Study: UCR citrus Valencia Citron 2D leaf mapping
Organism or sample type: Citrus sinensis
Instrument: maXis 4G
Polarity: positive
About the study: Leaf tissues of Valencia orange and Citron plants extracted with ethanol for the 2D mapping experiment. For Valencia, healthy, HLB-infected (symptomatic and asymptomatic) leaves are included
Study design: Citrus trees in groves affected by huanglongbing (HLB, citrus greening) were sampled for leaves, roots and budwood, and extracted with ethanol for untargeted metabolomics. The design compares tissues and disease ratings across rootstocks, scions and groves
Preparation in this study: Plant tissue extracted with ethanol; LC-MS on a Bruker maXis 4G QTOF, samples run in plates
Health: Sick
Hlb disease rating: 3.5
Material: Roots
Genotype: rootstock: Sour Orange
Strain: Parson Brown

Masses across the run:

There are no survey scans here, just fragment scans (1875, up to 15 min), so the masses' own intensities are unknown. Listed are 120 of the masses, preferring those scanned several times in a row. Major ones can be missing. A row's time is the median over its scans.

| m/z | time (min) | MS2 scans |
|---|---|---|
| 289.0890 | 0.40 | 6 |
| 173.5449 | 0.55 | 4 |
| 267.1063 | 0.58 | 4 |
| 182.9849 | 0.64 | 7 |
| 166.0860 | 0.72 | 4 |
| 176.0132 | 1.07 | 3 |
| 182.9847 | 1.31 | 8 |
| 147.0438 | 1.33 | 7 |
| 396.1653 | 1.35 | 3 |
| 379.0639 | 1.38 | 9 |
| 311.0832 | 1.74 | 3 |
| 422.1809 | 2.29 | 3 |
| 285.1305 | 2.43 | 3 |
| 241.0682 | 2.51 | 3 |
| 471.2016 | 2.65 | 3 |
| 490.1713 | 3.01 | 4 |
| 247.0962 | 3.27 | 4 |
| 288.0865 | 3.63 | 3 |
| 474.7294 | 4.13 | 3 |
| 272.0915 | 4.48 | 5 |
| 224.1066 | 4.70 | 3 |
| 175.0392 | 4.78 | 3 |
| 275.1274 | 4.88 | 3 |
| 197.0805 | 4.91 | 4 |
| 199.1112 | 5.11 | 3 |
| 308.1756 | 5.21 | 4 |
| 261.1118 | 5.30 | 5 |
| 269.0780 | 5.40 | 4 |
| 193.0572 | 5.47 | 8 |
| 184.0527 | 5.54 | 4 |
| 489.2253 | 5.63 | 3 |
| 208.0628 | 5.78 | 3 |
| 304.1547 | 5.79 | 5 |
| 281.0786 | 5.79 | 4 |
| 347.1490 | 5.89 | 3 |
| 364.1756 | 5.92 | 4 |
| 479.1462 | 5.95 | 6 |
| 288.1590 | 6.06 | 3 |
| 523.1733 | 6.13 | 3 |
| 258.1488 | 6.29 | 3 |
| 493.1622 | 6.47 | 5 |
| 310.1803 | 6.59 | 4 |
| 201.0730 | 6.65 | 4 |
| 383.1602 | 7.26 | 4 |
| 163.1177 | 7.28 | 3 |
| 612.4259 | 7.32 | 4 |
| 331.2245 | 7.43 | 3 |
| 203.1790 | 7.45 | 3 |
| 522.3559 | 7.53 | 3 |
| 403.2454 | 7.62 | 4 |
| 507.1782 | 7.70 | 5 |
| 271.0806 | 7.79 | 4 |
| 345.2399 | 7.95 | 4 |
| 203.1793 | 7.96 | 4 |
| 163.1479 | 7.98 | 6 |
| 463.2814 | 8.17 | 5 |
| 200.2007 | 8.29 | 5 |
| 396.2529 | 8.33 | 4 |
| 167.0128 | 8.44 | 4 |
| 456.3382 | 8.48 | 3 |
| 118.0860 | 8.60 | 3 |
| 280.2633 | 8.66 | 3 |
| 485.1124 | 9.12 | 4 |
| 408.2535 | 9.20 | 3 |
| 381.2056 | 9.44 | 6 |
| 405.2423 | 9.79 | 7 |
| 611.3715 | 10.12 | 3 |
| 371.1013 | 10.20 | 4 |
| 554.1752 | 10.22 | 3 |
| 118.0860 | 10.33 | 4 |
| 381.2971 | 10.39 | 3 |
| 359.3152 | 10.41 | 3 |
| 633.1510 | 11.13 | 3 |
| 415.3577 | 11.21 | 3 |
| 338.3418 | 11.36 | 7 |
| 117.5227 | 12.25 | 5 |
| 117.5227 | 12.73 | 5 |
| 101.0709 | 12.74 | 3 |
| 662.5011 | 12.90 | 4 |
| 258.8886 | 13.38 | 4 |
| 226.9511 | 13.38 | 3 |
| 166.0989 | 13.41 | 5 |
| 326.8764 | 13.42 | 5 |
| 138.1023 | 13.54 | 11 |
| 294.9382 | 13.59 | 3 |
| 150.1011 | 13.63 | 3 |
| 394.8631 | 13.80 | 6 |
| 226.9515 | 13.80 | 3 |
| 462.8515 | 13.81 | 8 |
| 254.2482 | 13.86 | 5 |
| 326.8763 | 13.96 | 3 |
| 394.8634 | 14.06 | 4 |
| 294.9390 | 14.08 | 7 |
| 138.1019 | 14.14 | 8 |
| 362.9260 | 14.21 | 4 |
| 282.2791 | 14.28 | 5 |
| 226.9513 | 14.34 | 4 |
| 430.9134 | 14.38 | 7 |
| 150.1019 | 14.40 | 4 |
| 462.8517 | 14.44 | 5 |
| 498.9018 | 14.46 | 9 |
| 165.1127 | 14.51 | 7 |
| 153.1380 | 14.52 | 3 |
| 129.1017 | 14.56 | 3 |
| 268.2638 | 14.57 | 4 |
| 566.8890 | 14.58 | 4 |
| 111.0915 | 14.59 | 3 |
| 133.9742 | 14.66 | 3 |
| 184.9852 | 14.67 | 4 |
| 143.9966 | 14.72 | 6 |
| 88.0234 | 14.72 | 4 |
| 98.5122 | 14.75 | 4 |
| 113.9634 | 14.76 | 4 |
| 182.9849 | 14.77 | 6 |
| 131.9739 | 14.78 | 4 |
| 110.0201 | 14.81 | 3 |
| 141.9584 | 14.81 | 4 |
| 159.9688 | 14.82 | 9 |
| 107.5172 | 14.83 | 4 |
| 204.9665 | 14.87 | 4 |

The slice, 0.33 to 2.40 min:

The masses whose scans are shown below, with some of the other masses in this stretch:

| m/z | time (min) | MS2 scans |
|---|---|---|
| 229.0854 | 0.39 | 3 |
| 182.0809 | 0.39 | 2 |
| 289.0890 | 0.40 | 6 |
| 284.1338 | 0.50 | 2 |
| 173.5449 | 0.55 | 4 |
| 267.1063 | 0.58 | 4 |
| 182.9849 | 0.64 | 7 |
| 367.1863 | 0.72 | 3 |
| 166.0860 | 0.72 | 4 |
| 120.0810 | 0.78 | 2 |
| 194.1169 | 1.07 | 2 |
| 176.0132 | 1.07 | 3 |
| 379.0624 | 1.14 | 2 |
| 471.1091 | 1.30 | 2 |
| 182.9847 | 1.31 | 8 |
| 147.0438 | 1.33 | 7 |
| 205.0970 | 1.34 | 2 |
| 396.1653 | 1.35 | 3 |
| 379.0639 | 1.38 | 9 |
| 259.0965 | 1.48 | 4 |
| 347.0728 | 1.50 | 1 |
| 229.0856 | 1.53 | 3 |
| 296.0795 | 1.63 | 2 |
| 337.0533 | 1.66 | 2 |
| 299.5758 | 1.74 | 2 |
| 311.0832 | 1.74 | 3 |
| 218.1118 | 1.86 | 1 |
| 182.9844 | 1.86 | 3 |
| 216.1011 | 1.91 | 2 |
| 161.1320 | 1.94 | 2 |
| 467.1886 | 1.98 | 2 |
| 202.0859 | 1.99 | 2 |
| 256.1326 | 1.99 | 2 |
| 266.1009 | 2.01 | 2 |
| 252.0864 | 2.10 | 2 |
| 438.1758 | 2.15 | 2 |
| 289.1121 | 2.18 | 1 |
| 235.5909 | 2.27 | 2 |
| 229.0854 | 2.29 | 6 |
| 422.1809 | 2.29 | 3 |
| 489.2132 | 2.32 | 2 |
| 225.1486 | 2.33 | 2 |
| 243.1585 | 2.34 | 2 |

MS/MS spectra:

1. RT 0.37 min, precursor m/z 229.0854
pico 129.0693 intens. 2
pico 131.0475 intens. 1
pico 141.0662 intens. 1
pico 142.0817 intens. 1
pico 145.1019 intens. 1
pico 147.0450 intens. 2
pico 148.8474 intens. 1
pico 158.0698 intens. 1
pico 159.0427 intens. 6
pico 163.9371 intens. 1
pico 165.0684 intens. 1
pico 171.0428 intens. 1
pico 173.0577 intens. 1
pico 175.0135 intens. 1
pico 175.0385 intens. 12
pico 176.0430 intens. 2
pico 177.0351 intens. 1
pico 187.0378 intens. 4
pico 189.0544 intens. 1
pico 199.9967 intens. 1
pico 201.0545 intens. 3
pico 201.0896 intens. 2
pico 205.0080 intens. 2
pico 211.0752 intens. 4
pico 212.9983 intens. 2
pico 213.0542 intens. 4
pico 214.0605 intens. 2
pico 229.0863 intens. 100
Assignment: Ion formula C14H13O3+; adduct and structure open. (p = 1.00).
Peak formulas, by exact mass:
  129.0693 C10H9+
  145.1019 C11H13+ loss of C3O3
  147.0450 C9H7O2+ loss of C5H6O
  159.0427 C10H7O2+ loss of C4H6O
  165.0684 C13H9+ loss of CH2O2 + H2O
  171.0428 C11H7O2+ loss of C3H6O
  175.0385 C10H7O3+ loss of C4H6
  187.0378 C11H7O3+ loss of C3H6
  189.0544 C11H9O3+ loss of C3H4
  201.0545 C12H9O3+ loss of C2H4
  201.0896 C13H13O2+ loss of CO
  211.0752 C14H11O2+ loss of H2O
  213.0542 C13H9O3+ loss of CH4
  229.0863 C14H13O3+ (precursor)

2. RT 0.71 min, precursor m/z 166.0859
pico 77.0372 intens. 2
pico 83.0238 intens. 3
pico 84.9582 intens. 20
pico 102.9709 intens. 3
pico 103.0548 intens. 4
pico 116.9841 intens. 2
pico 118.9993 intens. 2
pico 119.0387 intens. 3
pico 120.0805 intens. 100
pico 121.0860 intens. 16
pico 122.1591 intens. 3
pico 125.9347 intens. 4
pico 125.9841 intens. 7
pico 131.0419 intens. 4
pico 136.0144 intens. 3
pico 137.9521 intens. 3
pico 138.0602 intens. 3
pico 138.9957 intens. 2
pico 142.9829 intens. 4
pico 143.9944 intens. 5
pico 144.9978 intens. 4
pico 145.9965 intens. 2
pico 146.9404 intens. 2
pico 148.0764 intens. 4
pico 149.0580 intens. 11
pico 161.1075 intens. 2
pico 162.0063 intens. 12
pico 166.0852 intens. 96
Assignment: Ion formula C9H12NO2+; adduct and structure open. (p = 1.00).
Chance of each structure:
  Cinnamic acid, O=C(O)C=Cc1ccccc1 as [M+NH4]+, p=21%
  2,3,5,6-tetrahydro-1H-indole-2-carboxylic acid, O=C(O)C1CC2=CCCC=C2N1 as [M+H]+, p=6%
  N-(5-ethenyl-4-hydroxycyclohexa-1,5-dien-1-yl)formamide, C=CC1=CC(NC=O)=CCC1O as [M+H]+, p=3%
  Phenylalanine, NC(Cc1ccccc1)C(=O)O as [M+H]+, p=3%
  none of these, p=67%
Peak formulas, by exact mass:
  120.0805 C8H10N+ loss of CH2O2
  166.0852 C9H12NO2+ (precursor)

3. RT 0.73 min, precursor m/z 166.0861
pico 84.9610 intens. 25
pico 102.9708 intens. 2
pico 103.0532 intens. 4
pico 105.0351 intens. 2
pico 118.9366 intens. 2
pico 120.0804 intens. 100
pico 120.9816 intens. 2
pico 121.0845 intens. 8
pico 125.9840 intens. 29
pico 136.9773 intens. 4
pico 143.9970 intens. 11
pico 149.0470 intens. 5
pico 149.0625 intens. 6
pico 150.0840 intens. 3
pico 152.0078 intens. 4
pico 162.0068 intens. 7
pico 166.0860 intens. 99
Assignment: [M+H]+ of C9H11NO2: Phenylalanine, NC(Cc1ccccc1)C(=O)O. (p = 0.97). Likely class: Carboxylic acids and derivatives.
Chance of each structure for C9H11NO2 [M+H]+:
  Phenylalanine, NC(Cc1ccccc1)C(=O)O, p=97%
  none of these, p=3%
Peak formulas, by exact mass:
  120.0804 C8H10N+ phenylalanine immonium
  166.0860 C9H12NO2+ (precursor)

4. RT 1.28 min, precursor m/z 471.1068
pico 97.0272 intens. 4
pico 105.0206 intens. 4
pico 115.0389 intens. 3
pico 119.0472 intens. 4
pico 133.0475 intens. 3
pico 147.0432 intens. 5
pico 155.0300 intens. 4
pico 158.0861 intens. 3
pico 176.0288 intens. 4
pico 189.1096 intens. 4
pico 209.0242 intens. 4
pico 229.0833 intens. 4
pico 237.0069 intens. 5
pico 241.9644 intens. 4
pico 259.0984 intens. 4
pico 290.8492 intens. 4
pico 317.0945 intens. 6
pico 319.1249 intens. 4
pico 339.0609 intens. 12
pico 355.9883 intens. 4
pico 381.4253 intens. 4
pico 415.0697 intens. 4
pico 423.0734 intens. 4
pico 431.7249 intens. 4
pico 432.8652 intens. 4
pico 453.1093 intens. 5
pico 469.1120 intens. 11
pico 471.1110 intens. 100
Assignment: Best ion formula, uncertain: C18H24NaO13+. This ion alone may not settle the call.

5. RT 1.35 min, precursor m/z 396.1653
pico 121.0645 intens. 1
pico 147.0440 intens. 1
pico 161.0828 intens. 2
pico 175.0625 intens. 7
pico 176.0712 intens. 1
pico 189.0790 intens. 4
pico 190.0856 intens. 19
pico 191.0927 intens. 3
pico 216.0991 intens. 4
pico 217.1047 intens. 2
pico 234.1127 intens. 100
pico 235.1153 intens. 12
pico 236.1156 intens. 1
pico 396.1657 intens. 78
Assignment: C19H26NO8+; most likely C19H25NO8 as [M+H]+. No structure assigned. (p = 0.90).
Chance of each structure for C19H25NO8 [M+H]+:
  CC(O)Cc1cc(=O)c2cc(OC3OC(CO)C(O)C(O)C3O)ccc2n1C (in silico), p=12%
  none of these, p=88%
Peak formulas, by exact mass:
  190.0856 C11H12NO2+
  234.1127 C13H16NO3+
  396.1657 C19H26NO8+ (precursor)

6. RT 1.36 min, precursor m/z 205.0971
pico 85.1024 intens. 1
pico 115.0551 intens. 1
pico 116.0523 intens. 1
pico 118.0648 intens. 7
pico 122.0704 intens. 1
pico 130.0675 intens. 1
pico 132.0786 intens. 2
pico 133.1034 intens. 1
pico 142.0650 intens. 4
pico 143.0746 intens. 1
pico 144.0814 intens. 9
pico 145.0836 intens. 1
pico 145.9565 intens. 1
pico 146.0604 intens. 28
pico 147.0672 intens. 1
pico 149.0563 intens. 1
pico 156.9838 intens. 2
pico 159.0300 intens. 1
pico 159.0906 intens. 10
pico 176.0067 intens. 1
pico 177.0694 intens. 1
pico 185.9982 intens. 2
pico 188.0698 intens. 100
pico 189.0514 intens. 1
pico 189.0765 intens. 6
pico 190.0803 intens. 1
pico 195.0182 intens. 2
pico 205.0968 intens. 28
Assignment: Putatively Tryptophan (C11H12N2O2, [M+H]+): NC(Cc1c[nH]c2ccccc12)C(=O)O Could also be O=C(O)CNCc1c[nH]c2ccccc12. Class: Organoheterocyclic compounds > Indoles and derivatives.
Peak formulas, by exact mass:
  118.0648 C8H8N+ loss of C3H5NO2
  144.0814 C10H10N+ loss of CH3NO2
  146.0604 C9H8NO+ loss of C2H5NO
  159.0906 C10H11N2+ loss of CH2O2
  188.0698 C11H10NO2+ loss of NH3
  205.0968 C11H13N2O2+ (precursor)

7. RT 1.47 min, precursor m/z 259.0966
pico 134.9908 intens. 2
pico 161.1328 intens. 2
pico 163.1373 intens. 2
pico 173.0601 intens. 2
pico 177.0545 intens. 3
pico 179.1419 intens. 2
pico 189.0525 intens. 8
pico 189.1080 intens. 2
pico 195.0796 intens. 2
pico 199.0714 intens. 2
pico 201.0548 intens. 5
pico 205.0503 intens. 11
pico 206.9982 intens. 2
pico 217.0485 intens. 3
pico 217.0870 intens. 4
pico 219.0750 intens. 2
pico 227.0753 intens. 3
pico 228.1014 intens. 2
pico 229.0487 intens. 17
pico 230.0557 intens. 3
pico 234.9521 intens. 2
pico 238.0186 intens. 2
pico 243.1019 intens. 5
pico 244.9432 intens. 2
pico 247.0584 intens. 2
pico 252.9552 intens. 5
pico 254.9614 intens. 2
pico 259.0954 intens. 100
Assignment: Ion formula C15H15O4+; adduct and structure open. (p = 0.96).
Peak formulas, by exact mass:
  173.0601 C11H9O2+ loss of C4H6O2
  177.0545 C10H9O3+ loss of C5H6O
  195.0796 C14H11O+ loss of CH2O2 + H2O
  201.0548 C12H9O3+ loss of C3H6O
  205.0503 C11H9O4+ loss of C4H6
  217.0485 C12H9O4+ loss of C3H6
  217.0870 C13H13O3+ loss of C2H2O
  229.0487 C13H9O4+ loss of C2H6
  259.0954 C15H15O4+ (precursor)

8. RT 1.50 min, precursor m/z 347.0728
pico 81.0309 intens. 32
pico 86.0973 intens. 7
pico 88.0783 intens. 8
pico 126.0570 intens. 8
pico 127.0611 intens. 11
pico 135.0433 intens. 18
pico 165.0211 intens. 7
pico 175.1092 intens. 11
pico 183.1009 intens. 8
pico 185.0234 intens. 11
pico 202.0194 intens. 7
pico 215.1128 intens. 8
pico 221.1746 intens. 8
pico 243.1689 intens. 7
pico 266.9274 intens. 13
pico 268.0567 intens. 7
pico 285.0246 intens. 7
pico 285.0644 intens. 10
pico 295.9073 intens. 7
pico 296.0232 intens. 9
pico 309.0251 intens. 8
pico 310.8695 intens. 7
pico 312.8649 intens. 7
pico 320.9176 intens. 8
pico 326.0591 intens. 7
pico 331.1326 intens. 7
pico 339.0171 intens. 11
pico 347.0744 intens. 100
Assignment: By mass alone: 86.0973 C5H12N+.

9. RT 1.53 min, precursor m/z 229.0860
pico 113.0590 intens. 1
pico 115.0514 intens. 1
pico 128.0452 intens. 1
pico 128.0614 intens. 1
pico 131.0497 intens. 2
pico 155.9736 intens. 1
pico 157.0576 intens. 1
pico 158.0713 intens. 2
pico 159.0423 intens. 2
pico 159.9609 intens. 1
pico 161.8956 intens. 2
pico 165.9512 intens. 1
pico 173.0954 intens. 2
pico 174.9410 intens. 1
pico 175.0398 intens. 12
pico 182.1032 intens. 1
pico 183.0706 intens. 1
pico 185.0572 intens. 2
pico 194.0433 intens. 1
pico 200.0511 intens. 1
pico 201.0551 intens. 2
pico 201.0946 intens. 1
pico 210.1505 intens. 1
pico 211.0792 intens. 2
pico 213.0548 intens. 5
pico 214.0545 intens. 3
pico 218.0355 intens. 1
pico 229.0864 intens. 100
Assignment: Ion formula C14H13O3+; adduct and structure open. (p = 0.97).
Chance of each structure:
  Marmesin, CC(C)(O)C1Cc2cc3ccc(=O)oc3cc2O1 as [M+H-H2O]+, p=25%
  2-prop-1-en-2-yl-2,3-dihydrofuro[2,3-g]chromen-6-one, C=C(C)C1Cc2cc3oc(=O)ccc3cc2O1 as [M+H]+, p=5%
  2-but-2-enoxynaphthalene-1,4-dione, CC=CCOC1=CC(=O)c2ccccc2C1=O as [M+H]+, p=4%
  none of these, p=66%
Peak formulas, by exact mass:
  113.0590 C6H9O2+
  131.0497 C9H7O+ loss of C5H6O2
  173.0954 C12H13O+ loss of C2O2
  175.0398 C10H7O3+ loss of C4H6
  201.0551 C12H9O3+ loss of C2H4
  213.0548 C13H9O3+ loss of CH4
  229.0864 C14H13O3+ (precursor)

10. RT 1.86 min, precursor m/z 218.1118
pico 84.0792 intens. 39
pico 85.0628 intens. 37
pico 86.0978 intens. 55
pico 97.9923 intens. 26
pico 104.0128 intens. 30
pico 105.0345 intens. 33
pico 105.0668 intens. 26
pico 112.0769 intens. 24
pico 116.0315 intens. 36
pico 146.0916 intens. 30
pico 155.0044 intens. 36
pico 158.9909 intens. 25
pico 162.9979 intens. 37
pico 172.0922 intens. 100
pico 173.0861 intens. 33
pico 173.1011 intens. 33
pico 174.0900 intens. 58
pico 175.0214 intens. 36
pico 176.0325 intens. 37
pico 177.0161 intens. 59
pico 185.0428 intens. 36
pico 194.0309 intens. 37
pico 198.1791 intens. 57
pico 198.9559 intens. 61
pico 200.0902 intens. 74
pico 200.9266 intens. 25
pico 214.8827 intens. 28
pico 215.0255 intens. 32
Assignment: By mass alone: 84.0792 C5H10N+.

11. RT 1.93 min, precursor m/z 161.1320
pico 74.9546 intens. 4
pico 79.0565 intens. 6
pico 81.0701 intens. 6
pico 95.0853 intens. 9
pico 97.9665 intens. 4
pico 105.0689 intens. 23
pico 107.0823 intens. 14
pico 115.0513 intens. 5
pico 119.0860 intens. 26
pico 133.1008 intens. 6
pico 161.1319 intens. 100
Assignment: Ion formula C12H17+; adduct and structure open. (p = 1.00).
Peak formulas, by exact mass:
  81.0701 C6H9+ loss of C6H8
  95.0853 C7H11+ loss of C5H6
  105.0689 C8H9+ loss of C4H8
  119.0860 C9H11+ loss of C3H6
  133.1008 C10H13+ loss of C2H4
  161.1319 C12H17+ (precursor)

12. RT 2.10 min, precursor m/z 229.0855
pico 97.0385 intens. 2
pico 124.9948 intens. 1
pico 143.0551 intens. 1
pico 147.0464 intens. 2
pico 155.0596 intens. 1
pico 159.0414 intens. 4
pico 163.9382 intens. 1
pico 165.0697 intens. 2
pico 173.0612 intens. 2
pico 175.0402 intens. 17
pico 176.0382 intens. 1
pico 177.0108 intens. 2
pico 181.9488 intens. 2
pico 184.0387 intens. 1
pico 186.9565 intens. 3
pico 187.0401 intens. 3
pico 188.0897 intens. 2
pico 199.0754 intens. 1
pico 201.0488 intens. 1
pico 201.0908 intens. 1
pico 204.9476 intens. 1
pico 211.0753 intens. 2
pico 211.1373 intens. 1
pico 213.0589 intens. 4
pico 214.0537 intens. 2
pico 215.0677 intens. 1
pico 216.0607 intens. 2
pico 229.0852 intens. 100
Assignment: Ion formula C14H13O3+; adduct and structure open. (p = 0.95).
Peak formulas, by exact mass:
  165.0697 C13H9+ loss of CH2O2 + H2O
  175.0402 C10H7O3+ loss of C4H6
  187.0401 C11H7O3+ loss of C3H6
  199.0754 C13H11O2+ loss of CH2O
  201.0908 C13H13O2+ loss of CO
  211.0753 C14H11O2+ loss of H2O
  229.0852 C14H13O3+ (precursor)

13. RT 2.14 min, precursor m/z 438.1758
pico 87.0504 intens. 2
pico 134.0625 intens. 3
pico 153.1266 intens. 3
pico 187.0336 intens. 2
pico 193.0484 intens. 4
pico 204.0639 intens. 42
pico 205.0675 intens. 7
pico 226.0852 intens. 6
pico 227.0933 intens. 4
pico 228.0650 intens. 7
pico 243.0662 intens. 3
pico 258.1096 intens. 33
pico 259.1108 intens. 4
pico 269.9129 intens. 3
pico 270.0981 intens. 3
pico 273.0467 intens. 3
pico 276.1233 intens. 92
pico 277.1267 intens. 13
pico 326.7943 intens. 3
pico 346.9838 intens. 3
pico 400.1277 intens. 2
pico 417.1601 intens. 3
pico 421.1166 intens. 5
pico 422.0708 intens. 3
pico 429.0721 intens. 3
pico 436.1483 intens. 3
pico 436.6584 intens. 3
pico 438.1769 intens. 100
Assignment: C21H28NO9+; most likely C21H27NO9 as [M+H]+. No structure assigned. (p = 0.93). Likely class: Quinolines and derivatives.
Peak formulas, by exact mass:
  193.0484 C10H9O4+
  204.0639 C11H10NO3+
  226.0852 C14H12NO2+
  228.0650 C13H10NO3+
  276.1233 C15H18NO4+
  438.1769 C21H28NO9+ (precursor)

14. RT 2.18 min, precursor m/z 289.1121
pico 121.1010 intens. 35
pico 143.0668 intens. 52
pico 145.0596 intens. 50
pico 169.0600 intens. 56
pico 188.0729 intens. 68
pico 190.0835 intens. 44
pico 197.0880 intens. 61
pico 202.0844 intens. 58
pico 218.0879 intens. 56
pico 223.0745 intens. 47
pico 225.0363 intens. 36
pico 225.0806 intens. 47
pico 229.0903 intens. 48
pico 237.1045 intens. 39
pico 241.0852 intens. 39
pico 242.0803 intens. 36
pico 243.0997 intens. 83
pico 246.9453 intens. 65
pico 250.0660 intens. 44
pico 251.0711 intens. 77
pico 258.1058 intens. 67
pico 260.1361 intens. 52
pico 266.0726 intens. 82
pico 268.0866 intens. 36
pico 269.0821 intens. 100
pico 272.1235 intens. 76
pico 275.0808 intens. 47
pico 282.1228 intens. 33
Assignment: Possibly a dimer of the ion at 145.0596. Precursor loses C2H4O2 to 229.0903. By mass alone: 145.0596 C5H9N2O3+, 121.1010 C9H13+.

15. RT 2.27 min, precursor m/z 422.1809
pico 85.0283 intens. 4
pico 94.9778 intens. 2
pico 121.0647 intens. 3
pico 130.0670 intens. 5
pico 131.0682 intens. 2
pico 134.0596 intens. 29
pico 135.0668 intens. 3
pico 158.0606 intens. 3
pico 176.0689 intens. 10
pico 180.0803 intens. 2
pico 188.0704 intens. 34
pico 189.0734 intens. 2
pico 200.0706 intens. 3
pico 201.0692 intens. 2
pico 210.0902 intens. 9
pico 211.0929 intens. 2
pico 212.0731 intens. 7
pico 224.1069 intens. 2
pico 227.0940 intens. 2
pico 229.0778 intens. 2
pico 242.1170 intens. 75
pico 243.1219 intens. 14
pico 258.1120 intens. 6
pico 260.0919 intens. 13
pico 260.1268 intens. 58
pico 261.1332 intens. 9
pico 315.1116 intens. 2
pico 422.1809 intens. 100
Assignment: C21H28NO8+; most likely C21H27NO8 as [M+H]+. No structure assigned. (p = 0.94). Likely class: Quinolines and derivatives.
Peak formulas, by exact mass:
  85.0283 C4H5O2+
  134.0596 C8H8NO+
  158.0606 C10H8NO+
  176.0689 C10H10NO2+
  188.0704 C11H10NO2+
  200.0706 C12H10NO2+
  210.0902 C14H12NO+
  242.1170 C15H16NO2+
  258.1120 C15H16NO3+
  260.0919 C14H14NO4+
  260.1268 C15H18NO3+
  261.1332 C12H21O6+
  422.1809 C21H28NO8+ (precursor)

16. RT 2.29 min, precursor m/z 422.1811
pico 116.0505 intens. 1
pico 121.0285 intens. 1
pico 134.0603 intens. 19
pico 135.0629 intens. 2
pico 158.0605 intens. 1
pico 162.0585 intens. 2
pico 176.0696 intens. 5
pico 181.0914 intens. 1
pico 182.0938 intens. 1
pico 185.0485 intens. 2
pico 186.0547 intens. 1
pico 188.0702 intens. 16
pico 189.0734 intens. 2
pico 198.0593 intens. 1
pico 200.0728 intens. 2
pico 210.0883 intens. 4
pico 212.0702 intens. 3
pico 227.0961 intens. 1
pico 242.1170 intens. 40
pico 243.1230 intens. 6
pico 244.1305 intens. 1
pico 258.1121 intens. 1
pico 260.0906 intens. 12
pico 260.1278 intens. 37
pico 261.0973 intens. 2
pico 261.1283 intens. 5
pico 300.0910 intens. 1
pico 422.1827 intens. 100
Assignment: C21H28NO8+; most likely C21H27NO8 as [M+H]+. No structure assigned. (p = 0.94). Likely class: Quinolines and derivatives.
Peak formulas, by exact mass:
  134.0603 C8H8NO+
  176.0696 C10H10NO2+
  188.0702 C11H10NO2+
  212.0702 C13H10NO2+
  242.1170 C15H16NO2+
  260.0906 C14H14NO4+
  260.1278 C15H18NO3+
  261.0973 C11H17O7+
  422.1827 C21H28NO8+ (precursor)

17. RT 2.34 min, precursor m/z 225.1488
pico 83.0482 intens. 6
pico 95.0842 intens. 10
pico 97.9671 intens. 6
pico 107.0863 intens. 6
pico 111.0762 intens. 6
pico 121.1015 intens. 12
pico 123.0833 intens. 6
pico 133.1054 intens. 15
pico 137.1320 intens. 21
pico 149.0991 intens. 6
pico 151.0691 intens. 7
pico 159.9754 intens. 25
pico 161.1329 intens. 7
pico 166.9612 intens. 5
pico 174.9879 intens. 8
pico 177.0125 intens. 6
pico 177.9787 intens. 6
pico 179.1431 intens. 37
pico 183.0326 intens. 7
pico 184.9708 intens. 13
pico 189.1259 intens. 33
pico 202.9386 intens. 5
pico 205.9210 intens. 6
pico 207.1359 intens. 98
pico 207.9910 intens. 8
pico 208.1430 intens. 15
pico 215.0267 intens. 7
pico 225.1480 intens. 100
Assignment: Ion formula C13H21O3+; adduct and structure open. (p = 0.98).
Peak formulas, by exact mass:
  83.0482 C5H7O+
  95.0842 C7H11+
  107.0863 C8H11+
  121.1015 C9H13+
  137.1320 C10H17+ loss of C3H4O3
  161.1329 C12H17+ loss of CH2O2 + H2O
  179.1431 C12H19O+ loss of CH2O2
  189.1259 C13H17O+ loss of 2 H2O
  207.1359 C13H19O2+ loss of H2O
  225.1480 C13H21O3+ (precursor)

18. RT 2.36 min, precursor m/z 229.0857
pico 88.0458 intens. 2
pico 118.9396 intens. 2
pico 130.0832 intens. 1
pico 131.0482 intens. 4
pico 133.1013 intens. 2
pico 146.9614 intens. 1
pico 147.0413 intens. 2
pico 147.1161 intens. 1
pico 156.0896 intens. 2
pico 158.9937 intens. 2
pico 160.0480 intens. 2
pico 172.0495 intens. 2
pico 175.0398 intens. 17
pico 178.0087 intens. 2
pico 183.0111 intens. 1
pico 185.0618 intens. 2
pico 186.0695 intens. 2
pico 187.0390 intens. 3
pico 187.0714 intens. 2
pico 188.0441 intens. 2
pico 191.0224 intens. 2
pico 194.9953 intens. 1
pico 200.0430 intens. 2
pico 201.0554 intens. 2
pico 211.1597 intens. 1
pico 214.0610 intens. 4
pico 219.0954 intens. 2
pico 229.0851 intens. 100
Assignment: Ion formula C14H13O3+; adduct and structure open. (p = 0.99). Likely class: Coumarins and derivatives.
Peak formulas, by exact mass:
  131.0482 C9H7O+ loss of C5H6O2
  175.0398 C10H7O3+ loss of C4H6
  187.0390 C11H7O3+ loss of C3H6
  201.0554 C12H9O3+ loss of C2H4
  229.0851 C14H13O3+ (precursor)

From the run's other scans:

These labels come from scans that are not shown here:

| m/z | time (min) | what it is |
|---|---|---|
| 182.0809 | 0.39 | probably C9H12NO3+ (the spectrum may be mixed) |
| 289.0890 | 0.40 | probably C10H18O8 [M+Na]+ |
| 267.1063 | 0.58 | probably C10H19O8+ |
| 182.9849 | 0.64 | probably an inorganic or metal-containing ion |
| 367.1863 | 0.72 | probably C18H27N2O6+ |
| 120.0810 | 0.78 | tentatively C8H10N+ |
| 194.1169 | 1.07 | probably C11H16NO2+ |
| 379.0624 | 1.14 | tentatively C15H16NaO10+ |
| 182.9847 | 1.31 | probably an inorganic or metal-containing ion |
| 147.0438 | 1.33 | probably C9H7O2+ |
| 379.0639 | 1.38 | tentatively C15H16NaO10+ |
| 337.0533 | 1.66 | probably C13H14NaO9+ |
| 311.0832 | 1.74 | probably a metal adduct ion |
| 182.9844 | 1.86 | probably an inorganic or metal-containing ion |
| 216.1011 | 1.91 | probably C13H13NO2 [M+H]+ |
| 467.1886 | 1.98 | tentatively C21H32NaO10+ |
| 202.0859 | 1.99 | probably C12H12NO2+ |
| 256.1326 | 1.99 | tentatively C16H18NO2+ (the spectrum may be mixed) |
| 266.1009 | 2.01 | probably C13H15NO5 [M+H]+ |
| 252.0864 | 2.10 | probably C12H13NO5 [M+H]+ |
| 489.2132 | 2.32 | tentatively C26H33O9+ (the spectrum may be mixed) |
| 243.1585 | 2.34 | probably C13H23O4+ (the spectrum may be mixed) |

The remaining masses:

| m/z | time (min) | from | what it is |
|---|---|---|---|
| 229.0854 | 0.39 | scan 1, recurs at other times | C14H13O3+ (perhaps background, or a peak's tail) |
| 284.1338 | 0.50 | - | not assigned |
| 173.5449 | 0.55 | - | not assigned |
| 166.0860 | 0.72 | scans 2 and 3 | Phenylalanine, C9H11NO2 [M+H]+ |
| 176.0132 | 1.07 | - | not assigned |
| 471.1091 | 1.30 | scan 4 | tentatively C18H24NaO13+ |
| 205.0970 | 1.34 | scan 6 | putatively Tryptophan or an isomer, C11H12N2O2 [M+H]+ |
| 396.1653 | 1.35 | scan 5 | probably C19H25NO8 [M+H]+ |
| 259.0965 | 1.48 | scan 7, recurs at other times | C15H15O4+ (perhaps background, or a peak's tail) |
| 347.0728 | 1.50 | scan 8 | not assigned |
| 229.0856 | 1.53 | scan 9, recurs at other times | C14H13O3+ (perhaps background, or a peak's tail) |
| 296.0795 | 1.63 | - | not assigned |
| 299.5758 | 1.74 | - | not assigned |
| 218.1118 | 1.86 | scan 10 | not assigned |
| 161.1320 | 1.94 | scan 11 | C12H17+ |
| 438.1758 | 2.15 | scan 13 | probably C21H27NO9 [M+H]+ |
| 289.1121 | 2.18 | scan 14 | not assigned |
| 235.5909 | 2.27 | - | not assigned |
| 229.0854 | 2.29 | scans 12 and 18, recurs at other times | C14H13O3+ (perhaps background, or a peak's tail) |
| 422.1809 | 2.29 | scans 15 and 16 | probably C21H27NO8 [M+H]+ |
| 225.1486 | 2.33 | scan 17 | C13H21O3+ |